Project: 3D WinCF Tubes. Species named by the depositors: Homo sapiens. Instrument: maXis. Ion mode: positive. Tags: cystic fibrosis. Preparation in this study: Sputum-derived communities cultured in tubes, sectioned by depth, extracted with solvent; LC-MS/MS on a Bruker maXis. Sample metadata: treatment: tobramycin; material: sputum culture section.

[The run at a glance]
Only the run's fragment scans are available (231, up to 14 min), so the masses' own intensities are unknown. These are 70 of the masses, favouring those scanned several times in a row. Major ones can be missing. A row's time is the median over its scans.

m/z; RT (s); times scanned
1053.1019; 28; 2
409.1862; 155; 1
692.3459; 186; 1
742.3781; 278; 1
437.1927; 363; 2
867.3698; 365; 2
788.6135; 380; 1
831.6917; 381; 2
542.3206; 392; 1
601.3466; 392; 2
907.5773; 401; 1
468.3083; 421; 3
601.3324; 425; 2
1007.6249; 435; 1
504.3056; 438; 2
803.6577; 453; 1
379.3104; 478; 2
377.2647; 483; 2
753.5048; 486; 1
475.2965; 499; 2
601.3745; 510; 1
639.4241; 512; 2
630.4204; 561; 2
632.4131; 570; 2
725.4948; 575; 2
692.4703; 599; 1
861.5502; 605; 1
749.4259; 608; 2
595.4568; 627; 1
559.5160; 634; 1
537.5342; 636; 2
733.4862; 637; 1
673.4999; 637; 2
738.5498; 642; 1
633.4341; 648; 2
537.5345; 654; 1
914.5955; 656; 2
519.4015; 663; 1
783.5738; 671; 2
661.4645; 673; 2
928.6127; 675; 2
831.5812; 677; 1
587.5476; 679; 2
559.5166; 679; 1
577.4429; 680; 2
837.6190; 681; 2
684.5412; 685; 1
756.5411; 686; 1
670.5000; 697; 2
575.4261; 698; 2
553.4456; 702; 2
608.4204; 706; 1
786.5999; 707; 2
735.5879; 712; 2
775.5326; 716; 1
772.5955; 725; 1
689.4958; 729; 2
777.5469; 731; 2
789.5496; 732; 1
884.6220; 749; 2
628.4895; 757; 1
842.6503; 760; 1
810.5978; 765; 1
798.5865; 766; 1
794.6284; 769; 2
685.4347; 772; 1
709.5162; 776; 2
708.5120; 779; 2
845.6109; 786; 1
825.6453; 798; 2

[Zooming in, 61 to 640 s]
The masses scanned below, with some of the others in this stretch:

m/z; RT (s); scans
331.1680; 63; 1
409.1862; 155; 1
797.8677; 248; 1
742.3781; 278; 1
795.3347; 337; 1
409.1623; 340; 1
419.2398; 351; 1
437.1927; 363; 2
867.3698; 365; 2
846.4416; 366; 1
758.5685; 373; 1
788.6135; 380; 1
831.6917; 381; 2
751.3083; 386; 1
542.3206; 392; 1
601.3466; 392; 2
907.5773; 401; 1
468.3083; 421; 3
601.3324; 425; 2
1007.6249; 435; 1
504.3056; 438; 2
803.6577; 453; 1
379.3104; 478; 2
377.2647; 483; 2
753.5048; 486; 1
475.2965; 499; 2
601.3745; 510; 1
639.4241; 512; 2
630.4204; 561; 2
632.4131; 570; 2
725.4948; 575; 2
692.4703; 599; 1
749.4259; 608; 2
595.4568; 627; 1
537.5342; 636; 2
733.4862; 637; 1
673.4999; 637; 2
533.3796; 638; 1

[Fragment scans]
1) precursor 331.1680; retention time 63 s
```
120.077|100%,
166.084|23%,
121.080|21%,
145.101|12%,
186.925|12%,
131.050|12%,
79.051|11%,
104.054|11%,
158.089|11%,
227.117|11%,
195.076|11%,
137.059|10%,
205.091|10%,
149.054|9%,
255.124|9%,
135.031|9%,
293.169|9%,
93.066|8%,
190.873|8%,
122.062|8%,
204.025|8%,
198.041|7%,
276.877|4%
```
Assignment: Tentative composition C18H23N2O4+. This scan alone may not settle the call. Confidence 0.65.
Assigned peaks:
m/z 93.066 C2H9N2O2+
m/z 137.059 C8H9O2+
m/z 145.101 C11H13+
m/z 149.054 C4H9N2O4+
m/z 195.076 C9H11N2O3+
m/z 227.117 C14H15N2O+

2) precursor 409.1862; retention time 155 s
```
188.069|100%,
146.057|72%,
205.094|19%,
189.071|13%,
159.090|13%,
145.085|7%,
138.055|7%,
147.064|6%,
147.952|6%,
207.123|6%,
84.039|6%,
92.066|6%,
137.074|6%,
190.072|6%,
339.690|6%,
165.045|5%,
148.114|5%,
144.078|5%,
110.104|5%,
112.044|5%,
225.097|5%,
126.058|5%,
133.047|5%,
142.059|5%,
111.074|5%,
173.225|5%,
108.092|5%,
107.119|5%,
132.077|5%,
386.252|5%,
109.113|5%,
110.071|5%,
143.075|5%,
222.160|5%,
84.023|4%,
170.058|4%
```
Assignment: Ion C22H25N4O4+, likely [M+H]+ of C22H24N4O4; structure open. Confidence 0.90.
Assigned peaks:
m/z 110.071 C5H8N3+
m/z 138.055 C7H8NO2+
m/z 145.085 C7H13O3+
m/z 147.064 C6H11O4+
m/z 159.090 C10H11N2+
m/z 205.094 C6H13N4O4+
m/z 207.123 C10H15N4O+
m/z 222.160 C12H20N3O+
m/z 225.097 C9H13N4O3+

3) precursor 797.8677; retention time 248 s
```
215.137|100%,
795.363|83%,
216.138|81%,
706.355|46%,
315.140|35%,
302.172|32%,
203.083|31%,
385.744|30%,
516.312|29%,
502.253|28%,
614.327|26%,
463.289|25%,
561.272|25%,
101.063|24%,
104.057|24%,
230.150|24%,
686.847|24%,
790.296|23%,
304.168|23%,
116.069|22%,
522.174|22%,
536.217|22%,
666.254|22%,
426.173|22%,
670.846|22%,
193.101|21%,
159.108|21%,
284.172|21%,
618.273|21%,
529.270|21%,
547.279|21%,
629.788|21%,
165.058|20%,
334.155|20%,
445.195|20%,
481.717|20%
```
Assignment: Small ions: 116.069 C5H10NO2+.

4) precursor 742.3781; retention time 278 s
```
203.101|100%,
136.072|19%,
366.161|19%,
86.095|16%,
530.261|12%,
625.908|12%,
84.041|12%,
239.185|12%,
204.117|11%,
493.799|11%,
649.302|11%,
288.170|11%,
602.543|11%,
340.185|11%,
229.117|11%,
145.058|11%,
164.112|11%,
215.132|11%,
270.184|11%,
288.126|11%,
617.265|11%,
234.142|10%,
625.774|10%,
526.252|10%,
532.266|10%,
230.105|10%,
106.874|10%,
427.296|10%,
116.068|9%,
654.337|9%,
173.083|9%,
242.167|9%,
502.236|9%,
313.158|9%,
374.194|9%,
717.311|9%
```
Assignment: Small ions: 86.095 C5H12N+. Possible markers: 86.095 (leucine or isoleucine immonium).

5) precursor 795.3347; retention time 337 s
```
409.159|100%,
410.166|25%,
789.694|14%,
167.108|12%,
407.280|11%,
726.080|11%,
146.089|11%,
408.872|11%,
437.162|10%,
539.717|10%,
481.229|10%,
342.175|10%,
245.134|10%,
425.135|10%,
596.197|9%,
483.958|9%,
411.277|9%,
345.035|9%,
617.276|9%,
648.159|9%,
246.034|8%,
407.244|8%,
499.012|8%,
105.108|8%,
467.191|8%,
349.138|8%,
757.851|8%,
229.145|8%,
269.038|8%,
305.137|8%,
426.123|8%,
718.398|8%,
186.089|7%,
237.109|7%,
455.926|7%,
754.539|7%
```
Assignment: Tentative composition C44H52NaO12+. This ion alone may not settle the call. Confidence 0.70.
Assigned peaks:
m/z 229.145 C12H21O4+
m/z 237.109 C11H18NaO4+
m/z 349.138 C20H22NaO4+
m/z 407.244 C23H35O6+
m/z 407.280 C24H39O5+
m/z 617.276 C36H41O9+

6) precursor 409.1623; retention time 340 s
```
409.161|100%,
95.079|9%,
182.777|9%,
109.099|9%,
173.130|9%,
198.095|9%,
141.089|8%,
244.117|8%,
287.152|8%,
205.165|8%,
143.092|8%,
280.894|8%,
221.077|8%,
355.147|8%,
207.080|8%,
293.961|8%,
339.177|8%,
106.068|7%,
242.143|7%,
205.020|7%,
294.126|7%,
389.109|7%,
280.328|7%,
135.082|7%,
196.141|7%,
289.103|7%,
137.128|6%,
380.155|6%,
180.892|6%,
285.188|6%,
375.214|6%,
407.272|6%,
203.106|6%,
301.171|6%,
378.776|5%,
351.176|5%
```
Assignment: Tentative composition C22H26NaO6+. This scan alone may not settle the call.

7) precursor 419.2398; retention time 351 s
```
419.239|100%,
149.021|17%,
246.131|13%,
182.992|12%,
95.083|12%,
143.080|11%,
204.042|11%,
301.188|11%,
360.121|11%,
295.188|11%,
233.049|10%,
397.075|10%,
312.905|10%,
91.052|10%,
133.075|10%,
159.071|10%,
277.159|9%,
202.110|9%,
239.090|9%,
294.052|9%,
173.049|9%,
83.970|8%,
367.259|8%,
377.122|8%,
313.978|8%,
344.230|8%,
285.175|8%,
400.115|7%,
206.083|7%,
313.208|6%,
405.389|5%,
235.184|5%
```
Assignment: Tentative composition C22H36NaO6+.

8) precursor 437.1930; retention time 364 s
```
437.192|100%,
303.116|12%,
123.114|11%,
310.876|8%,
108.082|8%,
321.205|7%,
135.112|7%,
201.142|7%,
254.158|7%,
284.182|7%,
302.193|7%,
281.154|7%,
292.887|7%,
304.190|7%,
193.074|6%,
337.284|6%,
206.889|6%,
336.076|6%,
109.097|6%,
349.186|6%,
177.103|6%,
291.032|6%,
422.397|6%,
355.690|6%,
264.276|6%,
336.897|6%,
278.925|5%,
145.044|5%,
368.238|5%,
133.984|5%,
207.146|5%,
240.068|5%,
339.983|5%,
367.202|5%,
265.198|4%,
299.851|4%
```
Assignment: Tentative composition C24H30NaO6+. This scan alone may not settle the call.

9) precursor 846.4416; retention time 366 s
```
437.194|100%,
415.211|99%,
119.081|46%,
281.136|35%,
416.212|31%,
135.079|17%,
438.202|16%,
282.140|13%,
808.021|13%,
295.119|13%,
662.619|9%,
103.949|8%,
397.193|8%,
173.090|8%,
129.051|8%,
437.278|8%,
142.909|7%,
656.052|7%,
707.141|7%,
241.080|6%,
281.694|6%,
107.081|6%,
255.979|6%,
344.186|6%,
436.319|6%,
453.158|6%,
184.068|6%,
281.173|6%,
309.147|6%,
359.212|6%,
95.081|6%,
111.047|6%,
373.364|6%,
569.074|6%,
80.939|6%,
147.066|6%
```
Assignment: Tentative composition C48H64NO12+. This ion alone may not settle the call. Confidence 0.72.
Assigned peaks:
m/z 135.079 C9H11O+
m/z 281.136 C15H21O5+
m/z 281.173 C16H25O4+
m/z 309.147 C20H21O3+
m/z 344.186 C20H26NO4+
m/z 373.364 C23H49O3+
m/z 397.193 C31H25+
m/z 415.211 C24H31O6+
m/z 436.319 C29H42NO2+
m/z 437.194 C26H29O6+

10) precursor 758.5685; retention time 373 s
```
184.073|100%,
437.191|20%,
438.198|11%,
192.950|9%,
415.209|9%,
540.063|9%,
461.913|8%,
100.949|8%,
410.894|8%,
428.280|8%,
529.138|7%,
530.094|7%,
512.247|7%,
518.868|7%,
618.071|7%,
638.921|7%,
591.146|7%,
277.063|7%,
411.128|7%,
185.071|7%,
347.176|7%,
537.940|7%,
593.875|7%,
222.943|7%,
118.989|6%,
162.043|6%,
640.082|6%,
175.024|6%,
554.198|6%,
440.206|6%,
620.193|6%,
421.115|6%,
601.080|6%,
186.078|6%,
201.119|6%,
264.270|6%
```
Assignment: phosphatidylcholine; PC 34:2; C42H80NO8P; [M+H]+.
Assigned peaks:
m/z 118.989 C3H4O3P+
m/z 264.270 C18H34N+

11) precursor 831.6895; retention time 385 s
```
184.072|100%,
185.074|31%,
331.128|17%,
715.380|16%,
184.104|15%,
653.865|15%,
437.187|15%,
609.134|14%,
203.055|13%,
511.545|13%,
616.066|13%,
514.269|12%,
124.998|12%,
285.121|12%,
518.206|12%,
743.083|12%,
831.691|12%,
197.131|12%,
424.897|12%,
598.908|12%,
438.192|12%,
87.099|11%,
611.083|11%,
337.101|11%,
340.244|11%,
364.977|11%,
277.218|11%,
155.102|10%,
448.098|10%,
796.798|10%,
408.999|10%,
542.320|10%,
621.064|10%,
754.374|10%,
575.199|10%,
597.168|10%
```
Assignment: Tentative composition C47H96N2O7P+. This scan alone may not settle the call.

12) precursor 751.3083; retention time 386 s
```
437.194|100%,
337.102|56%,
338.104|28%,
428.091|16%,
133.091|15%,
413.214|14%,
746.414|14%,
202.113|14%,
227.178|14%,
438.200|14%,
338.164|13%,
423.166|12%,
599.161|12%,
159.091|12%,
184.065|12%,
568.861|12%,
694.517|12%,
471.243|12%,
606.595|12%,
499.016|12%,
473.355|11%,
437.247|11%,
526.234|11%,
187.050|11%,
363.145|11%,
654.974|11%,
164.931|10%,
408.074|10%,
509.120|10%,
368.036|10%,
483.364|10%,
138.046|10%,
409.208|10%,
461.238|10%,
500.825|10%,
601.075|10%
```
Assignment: Formula candidates: C40H51N2O8S2+, score 0.26.

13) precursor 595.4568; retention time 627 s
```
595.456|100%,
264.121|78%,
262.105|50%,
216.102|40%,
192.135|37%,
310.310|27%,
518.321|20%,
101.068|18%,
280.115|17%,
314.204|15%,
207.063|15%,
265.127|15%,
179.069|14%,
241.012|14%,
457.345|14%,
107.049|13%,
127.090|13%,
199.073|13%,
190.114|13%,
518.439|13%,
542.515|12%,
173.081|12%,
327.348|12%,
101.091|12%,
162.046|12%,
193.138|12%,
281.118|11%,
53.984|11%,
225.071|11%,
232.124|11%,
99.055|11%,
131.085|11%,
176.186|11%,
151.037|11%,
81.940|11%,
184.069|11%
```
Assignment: Small ions: 131.085 C10H11+, 99.055 C4H7N2O+.

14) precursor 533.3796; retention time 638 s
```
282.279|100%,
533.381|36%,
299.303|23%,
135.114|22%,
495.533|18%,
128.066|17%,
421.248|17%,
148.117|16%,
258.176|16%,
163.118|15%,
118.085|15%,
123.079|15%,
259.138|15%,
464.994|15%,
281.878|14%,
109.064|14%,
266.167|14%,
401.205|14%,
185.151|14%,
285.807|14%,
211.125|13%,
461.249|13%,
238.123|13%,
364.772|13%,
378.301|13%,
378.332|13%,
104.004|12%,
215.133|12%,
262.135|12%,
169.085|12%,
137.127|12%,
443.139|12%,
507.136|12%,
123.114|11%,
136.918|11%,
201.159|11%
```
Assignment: Small ions: 118.085 C5H12NO2+.

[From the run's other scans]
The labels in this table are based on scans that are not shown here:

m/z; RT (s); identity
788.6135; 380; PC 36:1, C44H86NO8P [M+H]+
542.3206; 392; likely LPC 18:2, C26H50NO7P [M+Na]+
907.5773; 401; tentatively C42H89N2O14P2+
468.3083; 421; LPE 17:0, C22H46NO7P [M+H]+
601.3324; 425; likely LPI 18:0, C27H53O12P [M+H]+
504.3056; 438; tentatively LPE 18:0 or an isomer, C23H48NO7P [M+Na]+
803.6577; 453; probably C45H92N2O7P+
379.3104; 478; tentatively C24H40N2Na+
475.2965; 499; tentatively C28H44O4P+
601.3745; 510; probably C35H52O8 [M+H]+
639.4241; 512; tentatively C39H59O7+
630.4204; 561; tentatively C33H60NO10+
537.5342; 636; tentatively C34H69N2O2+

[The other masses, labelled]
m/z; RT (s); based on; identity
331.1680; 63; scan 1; tentatively C18H23N2O4+
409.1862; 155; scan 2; probably C22H24N4O4 [M+H]+
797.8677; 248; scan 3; not assigned
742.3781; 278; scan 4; not assigned
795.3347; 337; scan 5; tentatively C44H52NaO12+
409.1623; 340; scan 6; tentatively C22H26NaO6+
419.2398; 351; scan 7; tentatively C22H36NaO6+
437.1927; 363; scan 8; tentatively C24H30NaO6+
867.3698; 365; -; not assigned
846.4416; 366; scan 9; tentatively C48H64NO12+
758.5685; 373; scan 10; PC 34:2, C42H80NO8P [M+H]+
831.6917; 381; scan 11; tentatively C47H96N2O7P+
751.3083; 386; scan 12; not assigned
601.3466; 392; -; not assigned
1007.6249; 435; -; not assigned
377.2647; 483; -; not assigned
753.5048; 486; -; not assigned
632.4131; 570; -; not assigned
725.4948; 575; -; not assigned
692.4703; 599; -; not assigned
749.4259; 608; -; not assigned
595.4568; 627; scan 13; not assigned
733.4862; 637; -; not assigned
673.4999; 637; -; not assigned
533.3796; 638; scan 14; not assigned